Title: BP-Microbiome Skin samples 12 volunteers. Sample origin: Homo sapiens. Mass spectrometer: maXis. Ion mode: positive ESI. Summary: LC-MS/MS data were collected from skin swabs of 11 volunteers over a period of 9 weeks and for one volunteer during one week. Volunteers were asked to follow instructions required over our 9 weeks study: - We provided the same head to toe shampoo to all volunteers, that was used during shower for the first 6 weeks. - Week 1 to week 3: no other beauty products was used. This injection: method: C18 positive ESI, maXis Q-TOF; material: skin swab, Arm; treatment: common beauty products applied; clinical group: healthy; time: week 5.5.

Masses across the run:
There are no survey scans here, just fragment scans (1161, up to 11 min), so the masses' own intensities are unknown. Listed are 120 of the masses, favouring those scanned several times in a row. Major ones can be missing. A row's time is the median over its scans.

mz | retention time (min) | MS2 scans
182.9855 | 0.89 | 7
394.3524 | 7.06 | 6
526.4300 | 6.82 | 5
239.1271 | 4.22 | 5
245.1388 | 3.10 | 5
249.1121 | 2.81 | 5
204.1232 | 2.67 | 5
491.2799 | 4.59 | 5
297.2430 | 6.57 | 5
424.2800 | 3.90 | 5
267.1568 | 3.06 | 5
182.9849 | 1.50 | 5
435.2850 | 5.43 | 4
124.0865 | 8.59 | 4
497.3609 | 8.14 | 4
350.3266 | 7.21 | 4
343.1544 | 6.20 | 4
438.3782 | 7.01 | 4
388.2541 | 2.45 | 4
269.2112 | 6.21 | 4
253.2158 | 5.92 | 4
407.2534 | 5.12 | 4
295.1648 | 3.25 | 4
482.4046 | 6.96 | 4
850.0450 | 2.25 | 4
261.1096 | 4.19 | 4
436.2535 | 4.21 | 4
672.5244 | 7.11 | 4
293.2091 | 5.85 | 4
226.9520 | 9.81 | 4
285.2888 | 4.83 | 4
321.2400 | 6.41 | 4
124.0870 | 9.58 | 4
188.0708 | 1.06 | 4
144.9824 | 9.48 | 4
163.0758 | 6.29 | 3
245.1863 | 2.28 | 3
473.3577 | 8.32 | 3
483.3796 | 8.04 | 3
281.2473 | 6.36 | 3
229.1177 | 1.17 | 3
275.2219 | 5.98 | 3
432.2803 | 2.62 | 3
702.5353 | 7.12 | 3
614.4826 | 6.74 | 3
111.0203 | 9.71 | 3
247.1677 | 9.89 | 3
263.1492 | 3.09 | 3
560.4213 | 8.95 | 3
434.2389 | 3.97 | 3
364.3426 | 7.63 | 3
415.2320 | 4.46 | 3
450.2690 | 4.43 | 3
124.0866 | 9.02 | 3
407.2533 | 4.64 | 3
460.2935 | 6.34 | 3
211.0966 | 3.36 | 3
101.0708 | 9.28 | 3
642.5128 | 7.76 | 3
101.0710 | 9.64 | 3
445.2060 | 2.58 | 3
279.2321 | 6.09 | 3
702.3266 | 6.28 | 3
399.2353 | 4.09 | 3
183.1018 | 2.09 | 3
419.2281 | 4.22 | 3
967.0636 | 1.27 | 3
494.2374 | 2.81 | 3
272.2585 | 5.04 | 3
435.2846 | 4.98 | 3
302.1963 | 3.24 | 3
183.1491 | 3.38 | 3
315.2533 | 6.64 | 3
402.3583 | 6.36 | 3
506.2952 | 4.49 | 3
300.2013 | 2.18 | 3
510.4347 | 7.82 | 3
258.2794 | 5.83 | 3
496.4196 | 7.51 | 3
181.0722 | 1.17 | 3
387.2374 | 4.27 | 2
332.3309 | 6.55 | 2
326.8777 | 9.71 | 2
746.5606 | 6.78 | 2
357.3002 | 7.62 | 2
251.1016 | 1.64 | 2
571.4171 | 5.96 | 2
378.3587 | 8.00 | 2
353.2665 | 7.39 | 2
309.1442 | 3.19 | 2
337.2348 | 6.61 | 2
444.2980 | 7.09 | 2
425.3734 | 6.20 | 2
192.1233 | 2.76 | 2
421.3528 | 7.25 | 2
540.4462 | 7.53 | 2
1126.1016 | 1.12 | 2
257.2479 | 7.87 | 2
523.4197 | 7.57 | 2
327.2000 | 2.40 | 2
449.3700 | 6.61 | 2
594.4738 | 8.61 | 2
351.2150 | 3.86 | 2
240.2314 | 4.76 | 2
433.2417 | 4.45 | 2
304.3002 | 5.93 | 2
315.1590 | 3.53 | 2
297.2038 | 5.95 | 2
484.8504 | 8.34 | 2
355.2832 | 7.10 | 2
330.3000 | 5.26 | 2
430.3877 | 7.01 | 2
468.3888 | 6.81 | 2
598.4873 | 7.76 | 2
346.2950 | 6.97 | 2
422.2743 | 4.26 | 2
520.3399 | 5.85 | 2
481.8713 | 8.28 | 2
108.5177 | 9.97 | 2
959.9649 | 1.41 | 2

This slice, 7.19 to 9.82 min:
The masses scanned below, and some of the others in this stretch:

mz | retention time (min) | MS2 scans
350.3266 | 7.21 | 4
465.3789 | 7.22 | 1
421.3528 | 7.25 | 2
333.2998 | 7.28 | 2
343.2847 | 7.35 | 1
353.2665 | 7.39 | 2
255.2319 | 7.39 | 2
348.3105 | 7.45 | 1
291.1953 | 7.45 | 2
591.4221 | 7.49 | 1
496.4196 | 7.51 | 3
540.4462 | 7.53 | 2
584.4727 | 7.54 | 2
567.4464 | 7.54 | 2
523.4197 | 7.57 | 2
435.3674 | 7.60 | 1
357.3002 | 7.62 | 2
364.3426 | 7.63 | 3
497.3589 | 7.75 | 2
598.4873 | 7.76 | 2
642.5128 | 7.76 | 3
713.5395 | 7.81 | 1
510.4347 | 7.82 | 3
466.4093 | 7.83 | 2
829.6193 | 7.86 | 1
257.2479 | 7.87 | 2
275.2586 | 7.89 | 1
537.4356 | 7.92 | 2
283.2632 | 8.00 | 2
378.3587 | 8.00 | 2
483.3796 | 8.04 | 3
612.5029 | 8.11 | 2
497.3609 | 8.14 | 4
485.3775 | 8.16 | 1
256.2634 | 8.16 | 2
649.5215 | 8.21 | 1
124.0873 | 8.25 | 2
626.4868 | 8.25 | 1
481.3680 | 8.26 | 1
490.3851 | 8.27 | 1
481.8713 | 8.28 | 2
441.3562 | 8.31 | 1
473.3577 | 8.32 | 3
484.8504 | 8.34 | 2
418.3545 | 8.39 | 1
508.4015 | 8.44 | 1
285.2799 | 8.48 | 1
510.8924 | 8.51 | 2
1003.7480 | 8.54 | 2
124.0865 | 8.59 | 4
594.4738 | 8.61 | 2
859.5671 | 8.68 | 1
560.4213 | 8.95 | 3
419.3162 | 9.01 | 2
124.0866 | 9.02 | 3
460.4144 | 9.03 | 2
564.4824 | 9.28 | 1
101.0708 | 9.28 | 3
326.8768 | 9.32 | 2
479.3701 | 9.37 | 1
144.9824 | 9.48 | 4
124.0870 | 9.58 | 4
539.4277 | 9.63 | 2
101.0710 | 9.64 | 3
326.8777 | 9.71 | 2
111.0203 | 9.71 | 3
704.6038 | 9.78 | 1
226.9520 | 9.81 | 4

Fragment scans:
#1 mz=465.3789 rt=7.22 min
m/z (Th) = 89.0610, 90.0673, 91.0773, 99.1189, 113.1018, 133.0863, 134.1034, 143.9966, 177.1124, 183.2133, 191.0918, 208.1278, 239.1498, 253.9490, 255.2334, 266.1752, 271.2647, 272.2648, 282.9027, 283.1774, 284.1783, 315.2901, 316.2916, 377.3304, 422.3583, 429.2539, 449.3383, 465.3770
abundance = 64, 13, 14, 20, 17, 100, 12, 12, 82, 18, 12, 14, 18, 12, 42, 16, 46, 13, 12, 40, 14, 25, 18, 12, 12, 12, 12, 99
Tentative composition C25H53O7+. Confidence 0.59.
Assigned peaks:
- 191.0918 C8H15O5+
- 239.1498 C10H23O6+
- 255.2334 C16H31O2+
- 271.2647 C17H35O2+ (C8H18O5 lost)
- 283.1774 C12H27O7+ (C13H26 lost)
- 315.2901 C19H39O3+ (C6H14O4 lost)
- 465.3770 C25H53O7+ (precursor)
Possible structures for C25H52O7 [M+H]+ (probability):
- CCCCCCCCCCCCCOCCOCCOCCOCCOCCOCCO: 37%
- something else: 63%

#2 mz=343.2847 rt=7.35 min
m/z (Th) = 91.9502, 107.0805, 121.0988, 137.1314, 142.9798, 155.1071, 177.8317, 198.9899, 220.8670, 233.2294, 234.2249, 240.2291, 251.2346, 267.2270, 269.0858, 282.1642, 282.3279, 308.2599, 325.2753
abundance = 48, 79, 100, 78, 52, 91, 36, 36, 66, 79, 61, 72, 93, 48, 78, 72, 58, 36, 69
Tentative composition C20H39O4+. A better scan would help confirm this. Some main peaks are unassigned, so the spectrum may be mixed.

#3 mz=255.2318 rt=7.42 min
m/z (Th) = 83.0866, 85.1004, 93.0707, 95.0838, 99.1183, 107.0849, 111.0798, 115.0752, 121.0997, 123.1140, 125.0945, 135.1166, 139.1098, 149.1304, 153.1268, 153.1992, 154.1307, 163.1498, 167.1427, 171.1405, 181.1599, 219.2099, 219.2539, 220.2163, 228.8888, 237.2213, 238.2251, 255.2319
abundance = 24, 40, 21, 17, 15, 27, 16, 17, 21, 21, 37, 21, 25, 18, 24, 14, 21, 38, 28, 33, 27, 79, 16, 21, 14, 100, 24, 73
Composition C16H31O2+; not identified further. Confidence 1.00.
Assigned peaks:
- 83.0866 C6H11+ (C10H20O2 lost)
- 85.1004 C6H13+ (C10H18O2 lost)
- 93.0707 C7H9+
- 107.0849 C8H11+
- 111.0798 C7H11O+ (C9H20O lost)
- 115.0752 C6H11O2+ (C10H20 lost)
- 121.0997 C9H13+
- 125.0945 C8H13O+ (C8H18O lost)
- 135.1166 C10H15+
- 153.1268 C10H17O+ (C6H14O lost)
- 167.1427 C11H19O+ (C5H12O lost)
- 181.1599 C12H21O+ (C4H10O lost)
- 219.2099 C16H27+ (2 H2O lost)
- 237.2213 C16H29O+ (H2O lost)
- 255.2319 C16H31O2+ (precursor)

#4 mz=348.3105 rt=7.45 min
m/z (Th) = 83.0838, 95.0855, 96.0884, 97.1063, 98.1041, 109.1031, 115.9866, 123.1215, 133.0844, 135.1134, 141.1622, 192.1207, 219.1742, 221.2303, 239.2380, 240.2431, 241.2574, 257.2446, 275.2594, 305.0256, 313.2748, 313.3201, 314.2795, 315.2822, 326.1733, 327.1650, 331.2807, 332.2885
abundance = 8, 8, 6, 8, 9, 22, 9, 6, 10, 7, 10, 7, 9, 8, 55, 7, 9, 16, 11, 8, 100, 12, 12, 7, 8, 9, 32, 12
Composition C19H42NO4+; not identified further. Confidence 0.98.
Assigned peaks:
- 95.0855 C7H11+
- 141.1622 C10H21+
- 239.2380 C16H31O+
- 275.2594 C16H35O3+ (C3H7NO lost)
- 313.2748 C19H37O3+ (H2O + NH3 lost)

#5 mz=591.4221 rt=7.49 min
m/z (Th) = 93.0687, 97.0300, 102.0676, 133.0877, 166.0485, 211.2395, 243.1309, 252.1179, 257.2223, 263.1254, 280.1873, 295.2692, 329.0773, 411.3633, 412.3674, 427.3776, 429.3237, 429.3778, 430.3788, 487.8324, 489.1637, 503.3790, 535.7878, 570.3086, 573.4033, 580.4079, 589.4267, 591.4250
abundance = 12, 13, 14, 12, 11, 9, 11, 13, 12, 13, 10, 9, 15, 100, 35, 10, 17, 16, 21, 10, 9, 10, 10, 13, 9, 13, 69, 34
Tentative composition C35H59O7+. A better scan would help confirm this. Confidence 0.81.
Assigned peaks:
- 93.0687 C7H9+
- 263.1254 C15H19O4+
- 411.3633 C29H47O+ (C6H12O6 lost)
- 427.3776 C26H51O4+ (C9H8O3 lost)
- 429.3237 C24H45O6+ (C11H14O lost)
- 591.4250 C35H59O7+ (precursor)
Possible structures for C35H58O7 [M+H]+ (probability):
- CCC(CCC(C)C1CCC2C3C(=O)C=C4CC(OC5OC(CO)C(O)C(O)C5O)CCC4(C)C3CCC12C)C(C)C: 11%
- something else: 89%

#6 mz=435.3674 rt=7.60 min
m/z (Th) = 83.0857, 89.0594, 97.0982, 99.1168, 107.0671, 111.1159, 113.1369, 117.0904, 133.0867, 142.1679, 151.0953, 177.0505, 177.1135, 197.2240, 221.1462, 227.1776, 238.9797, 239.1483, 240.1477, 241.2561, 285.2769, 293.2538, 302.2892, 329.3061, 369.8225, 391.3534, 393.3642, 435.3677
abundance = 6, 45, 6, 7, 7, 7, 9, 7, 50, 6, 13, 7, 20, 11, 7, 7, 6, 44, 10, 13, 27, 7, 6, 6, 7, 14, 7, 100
C24H51O6+; most likely C24H50O6 as [M+H]+. No structure assigned. Confidence 0.94. Class: Organooxygen compounds.
Assigned peaks:
- 83.0857 C6H11+
- 99.1168 C7H15+
- 111.1159 C8H15+
- 117.0904 C6H13O2+
- 151.0953 C6H15O4+
- 227.1776 C17H23+
- 239.1483 C10H23O6+ (C14H28 lost)
- 285.2769 C18H37O2+ (C6H14O4 lost)
- 329.3061 C20H41O3+ (C4H10O3 lost)
- 435.3677 C24H51O6+ (precursor)
Possible structures for C24H50O6 [M+H]+ (probability):
- CCCCCCCCCCCCCCOCCOCCOCCOCCOCCO: 47%
- something else: 53%

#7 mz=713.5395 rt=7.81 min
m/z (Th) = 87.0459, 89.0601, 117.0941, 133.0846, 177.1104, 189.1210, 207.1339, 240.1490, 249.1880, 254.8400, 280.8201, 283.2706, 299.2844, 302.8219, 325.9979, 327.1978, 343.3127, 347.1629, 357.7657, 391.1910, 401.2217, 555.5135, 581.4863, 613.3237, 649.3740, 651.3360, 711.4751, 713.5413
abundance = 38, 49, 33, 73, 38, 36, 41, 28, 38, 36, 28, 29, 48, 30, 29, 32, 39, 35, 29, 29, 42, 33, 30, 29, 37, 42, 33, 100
Tentative composition C37H77O12+. This ion alone may not settle the call. Some main peaks are unassigned, so the spectrum may be mixed.

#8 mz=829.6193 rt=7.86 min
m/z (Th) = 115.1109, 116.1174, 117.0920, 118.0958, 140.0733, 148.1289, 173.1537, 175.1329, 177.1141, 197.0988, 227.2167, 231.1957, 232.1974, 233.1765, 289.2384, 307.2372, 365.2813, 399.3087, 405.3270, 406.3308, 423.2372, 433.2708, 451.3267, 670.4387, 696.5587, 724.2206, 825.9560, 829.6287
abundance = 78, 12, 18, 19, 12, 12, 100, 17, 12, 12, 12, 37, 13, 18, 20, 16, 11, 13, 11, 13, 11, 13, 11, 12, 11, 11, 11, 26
Low-mass fragments fit 117.0920 C6H13O2+, 116.1174 C5H14N3+. No formula scored well. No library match.

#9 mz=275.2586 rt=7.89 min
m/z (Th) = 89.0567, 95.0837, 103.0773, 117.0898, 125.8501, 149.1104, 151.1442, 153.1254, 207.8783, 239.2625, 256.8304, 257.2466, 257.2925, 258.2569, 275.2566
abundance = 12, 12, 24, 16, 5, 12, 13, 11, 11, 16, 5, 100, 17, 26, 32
C16H35O3+; most likely C16H34O3 as [M+H]+. No structure assigned. A better scan would help confirm this. Confidence 0.72.
Assigned peaks:
- 117.0898 C6H13O2+ (C10H22O lost)
- 257.2466 C16H33O2+ (H2O lost)
- 275.2566 C16H35O3+ (precursor)

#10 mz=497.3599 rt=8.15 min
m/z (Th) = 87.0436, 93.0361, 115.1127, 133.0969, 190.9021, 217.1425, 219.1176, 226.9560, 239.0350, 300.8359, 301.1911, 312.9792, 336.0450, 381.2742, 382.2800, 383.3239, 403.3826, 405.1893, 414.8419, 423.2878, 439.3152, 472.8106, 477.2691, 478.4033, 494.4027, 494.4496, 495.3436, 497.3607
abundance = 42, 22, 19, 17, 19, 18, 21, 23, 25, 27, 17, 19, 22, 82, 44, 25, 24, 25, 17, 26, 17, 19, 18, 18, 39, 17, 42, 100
Low-mass fragments fit 115.1127 C7H15O+, 87.0436 C4H7O2+. No formula scored well. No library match.

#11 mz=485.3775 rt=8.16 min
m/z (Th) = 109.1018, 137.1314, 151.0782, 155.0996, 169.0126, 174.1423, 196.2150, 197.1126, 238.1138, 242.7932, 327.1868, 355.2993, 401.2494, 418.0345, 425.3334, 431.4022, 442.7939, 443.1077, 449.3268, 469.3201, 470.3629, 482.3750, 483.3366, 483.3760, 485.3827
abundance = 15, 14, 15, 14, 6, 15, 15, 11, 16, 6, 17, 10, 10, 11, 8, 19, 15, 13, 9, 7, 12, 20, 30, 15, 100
Tentative composition C26H54NaO6+. This ion alone may not settle the call. Some main peaks are unassigned, so the spectrum may be mixed.

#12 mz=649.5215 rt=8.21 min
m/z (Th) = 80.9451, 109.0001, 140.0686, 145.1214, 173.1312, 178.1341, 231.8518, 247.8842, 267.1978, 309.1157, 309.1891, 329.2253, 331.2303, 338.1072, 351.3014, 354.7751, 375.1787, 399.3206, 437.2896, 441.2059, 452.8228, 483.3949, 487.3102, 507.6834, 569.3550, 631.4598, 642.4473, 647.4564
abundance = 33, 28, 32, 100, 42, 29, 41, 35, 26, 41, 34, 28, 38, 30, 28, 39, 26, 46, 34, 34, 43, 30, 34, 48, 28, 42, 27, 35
Tentative composition C36H73O9+. This ion alone may not settle the call. Some main peaks are unassigned, so the spectrum may be mixed.

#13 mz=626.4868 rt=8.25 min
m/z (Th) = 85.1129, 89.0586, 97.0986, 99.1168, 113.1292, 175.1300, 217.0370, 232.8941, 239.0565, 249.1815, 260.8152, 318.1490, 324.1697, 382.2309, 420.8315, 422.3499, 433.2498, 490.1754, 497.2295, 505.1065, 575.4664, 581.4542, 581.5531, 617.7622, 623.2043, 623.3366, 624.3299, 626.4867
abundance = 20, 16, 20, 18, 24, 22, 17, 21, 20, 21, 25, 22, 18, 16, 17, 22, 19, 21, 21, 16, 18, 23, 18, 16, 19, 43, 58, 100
Low-mass fragments fit 99.1168 C7H15+, 89.0586 C4H9O2+. No formula scored well. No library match.

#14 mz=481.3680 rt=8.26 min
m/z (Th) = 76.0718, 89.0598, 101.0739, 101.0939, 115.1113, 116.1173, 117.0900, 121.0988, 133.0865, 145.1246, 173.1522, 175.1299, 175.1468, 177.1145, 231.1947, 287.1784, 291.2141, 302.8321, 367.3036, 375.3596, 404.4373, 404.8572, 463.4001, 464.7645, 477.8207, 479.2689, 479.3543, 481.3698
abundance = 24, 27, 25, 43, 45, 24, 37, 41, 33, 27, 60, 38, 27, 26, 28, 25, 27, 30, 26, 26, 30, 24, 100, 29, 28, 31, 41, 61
Low-mass fragments fit 116.1173 C5H14N3+, 89.0598 C4H9O2+. No formula scored well. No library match.

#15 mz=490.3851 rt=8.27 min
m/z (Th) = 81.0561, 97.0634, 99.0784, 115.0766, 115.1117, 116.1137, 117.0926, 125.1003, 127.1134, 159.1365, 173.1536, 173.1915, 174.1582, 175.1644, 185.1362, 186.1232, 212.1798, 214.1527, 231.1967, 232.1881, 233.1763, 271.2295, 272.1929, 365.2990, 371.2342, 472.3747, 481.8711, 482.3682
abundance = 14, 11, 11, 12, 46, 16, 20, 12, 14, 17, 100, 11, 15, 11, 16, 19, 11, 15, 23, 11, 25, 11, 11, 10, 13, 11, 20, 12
Neutral losses: H2O to 472.3747. Low-mass fragments fit 115.0766 C6H11O2+. No formula scored well. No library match.

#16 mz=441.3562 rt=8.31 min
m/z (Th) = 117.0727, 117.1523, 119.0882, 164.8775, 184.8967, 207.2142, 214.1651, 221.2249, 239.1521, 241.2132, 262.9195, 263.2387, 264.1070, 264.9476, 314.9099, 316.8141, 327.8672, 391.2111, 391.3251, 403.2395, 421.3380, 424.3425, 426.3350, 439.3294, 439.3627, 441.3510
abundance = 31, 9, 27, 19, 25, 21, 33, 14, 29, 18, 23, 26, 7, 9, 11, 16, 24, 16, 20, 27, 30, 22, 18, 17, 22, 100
Composition C24H50NaO5+; not identified further. This ion alone may not settle the call. Some main peaks are unassigned, so the spectrum may be mixed.

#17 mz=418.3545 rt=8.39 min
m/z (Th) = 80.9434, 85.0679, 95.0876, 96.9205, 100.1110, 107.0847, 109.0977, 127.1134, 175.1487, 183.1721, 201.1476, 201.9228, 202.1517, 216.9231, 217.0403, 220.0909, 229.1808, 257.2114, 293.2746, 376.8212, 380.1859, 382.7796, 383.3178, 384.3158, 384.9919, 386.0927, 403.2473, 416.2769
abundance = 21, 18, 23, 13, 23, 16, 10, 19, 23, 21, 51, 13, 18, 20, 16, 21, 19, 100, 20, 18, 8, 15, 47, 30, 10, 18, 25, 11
Tentative composition C23H48NO5+. Some main peaks are unassigned, so the spectrum may be mixed.

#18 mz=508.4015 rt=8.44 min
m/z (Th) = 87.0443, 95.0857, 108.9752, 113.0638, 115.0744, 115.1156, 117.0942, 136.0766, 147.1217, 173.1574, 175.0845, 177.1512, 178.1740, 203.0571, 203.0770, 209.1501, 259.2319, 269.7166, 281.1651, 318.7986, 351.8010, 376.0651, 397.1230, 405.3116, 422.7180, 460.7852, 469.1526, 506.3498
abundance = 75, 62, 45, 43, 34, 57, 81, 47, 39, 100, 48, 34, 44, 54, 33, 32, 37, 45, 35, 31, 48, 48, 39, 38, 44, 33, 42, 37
Low-mass fragments fit 136.0766 C8H10NO+, 95.0857 C7H11+, 87.0443 C4H7O2+. No formula scored well. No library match.

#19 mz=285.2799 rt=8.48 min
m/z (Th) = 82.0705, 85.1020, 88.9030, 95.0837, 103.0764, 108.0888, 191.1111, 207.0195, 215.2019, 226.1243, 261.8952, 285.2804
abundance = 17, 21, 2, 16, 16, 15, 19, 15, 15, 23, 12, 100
Tentative composition C18H37O2+. A better scan would help confirm this.

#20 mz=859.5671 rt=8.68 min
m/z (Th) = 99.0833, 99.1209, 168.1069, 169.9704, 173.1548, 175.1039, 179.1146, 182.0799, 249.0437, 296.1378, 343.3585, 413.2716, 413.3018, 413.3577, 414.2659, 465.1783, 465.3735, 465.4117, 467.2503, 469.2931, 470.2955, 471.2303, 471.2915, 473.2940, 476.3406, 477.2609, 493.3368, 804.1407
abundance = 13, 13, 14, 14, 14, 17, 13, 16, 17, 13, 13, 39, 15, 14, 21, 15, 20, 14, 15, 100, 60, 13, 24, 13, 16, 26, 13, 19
Low-mass fragments fit 173.1548 C10H21O2+. No formula scored well. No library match.

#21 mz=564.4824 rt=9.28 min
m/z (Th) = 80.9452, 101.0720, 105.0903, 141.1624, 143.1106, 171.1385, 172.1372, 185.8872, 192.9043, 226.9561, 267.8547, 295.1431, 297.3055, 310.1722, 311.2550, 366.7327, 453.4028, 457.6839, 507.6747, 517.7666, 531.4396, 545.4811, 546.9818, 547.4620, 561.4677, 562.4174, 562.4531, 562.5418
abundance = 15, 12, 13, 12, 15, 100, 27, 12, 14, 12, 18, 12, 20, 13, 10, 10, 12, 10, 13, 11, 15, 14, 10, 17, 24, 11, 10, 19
Low-mass fragments fit 141.1624 C10H21+, 105.0903 C5H13O2+, 101.0720 C4H9N2O+. No formula scored well. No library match.

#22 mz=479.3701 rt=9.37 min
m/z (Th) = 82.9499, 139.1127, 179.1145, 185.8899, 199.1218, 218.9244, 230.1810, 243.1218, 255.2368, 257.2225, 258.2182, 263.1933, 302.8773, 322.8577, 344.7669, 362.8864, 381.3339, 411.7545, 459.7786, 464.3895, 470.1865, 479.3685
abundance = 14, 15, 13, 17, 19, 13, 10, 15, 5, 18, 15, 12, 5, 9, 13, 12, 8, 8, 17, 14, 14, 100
Tentative composition C27H52NaO5+. This ion alone may not settle the call.

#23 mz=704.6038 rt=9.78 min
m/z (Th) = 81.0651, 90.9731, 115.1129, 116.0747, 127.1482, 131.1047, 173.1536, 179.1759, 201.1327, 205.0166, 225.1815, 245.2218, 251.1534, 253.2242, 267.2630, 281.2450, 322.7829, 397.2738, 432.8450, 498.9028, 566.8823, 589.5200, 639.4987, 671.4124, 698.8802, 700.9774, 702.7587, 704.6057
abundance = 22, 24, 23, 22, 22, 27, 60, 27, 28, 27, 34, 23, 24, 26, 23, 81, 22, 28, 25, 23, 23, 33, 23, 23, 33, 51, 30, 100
Low-mass fragments fit 127.1482 C9H19+, 115.1129 C7H15O+. No formula scored well. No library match.

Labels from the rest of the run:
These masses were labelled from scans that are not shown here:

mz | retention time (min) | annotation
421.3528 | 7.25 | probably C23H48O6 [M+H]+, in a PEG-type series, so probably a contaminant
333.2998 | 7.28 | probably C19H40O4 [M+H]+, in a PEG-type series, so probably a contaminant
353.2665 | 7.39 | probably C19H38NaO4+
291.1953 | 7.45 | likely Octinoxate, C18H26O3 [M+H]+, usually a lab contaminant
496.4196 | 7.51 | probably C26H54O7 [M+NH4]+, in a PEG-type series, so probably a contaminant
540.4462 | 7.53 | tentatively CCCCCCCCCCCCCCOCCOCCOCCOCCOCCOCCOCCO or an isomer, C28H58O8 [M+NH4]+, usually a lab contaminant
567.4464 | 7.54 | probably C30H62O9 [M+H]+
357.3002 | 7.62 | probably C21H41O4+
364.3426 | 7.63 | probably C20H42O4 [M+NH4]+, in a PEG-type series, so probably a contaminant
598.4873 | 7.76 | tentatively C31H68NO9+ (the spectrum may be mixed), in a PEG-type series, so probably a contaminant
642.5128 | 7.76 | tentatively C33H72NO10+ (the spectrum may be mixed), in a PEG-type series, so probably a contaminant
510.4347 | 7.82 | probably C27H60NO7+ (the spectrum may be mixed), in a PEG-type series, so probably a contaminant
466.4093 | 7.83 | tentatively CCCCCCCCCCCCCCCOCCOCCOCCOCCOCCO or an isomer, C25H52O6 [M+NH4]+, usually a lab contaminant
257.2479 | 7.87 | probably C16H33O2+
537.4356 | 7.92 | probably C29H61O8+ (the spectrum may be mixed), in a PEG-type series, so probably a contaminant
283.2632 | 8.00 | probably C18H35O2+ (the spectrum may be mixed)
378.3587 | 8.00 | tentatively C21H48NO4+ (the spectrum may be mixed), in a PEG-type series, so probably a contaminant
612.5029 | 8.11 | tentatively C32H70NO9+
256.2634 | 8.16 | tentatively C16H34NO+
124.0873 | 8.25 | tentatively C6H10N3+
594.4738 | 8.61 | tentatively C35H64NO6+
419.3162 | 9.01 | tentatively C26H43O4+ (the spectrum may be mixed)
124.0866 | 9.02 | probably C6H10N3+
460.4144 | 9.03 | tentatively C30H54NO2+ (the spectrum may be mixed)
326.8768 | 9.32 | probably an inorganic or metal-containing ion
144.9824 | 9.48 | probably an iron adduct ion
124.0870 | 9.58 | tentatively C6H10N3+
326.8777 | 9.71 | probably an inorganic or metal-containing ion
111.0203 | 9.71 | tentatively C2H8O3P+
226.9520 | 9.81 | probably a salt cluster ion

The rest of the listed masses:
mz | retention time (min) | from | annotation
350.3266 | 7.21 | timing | probably [M+NH4]+ of the molecule that gives 333.2998 (C19H40O4), in a PEG-type series, so probably a contaminant
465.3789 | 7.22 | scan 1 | tentatively C25H53O7+, in a PEG-type series, so probably a contaminant
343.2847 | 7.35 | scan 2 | tentatively C20H39O4+ (the spectrum may be mixed)
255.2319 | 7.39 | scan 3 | C16H31O2+
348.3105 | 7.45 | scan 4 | C19H42NO4+
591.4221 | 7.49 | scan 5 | tentatively C35H59O7+
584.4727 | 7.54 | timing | probably [M+NH4]+ of the molecule that gives 567.4464 (C30H62O9)
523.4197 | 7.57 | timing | probably [M+H]+ of the molecule that gives 540.4462 (tentatively CCCCCCCCCCCCCCOCCOCCOCCOCCOCCOCCOCCO or an isomer), usually a lab contaminant
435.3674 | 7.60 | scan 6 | probably C24H50O6 [M+H]+
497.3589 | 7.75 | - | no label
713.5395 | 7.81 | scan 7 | tentatively C37H77O12+ (the spectrum may be mixed)
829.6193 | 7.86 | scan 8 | no label
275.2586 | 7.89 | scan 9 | probably C16H34O3 [M+H]+
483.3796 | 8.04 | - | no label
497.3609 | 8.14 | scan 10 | no label
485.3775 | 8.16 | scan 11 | tentatively C26H54NaO6+ (the spectrum may be mixed)
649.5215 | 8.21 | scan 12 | tentatively C36H73O9+ (the spectrum may be mixed)
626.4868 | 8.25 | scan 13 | no label
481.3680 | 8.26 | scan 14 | no label
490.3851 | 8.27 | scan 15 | no label
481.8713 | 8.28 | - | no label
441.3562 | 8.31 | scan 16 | probably C24H50NaO5+ (the spectrum may be mixed)
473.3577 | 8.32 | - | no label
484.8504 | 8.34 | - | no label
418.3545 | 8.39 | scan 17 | tentatively C23H48NO5+ (the spectrum may be mixed)
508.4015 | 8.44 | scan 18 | no label
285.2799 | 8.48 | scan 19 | tentatively C18H37O2+
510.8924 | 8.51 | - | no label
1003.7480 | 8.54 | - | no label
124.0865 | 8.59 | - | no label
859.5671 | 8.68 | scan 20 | no label
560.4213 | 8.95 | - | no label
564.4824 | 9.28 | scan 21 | no label
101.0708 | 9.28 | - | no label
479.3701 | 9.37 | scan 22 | tentatively C27H52NaO5+
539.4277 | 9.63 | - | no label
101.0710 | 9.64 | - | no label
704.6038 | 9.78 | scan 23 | no label

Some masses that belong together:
- At 7.28 min, 2 masses probably come from one molecule, C19H40O4, in a PEG-type series, so probably a contaminant: 333.2998 [M+H]+ and 350.3266 [M+NH4]+.
- At 7.53 min, 2 masses probably come from one molecule, tentatively CCCCCCCCCCCCCCOCCOCCOCCOCCOCCOCCOCCO or an isomer (C28H58O8), usually a lab contaminant: 540.4462 [M+NH4]+ and 523.4197 [M+H]+.
- At 7.54 min, 2 masses probably come from one molecule, C30H62O9: 567.4464 [M+H]+ and 584.4727 [M+NH4]+.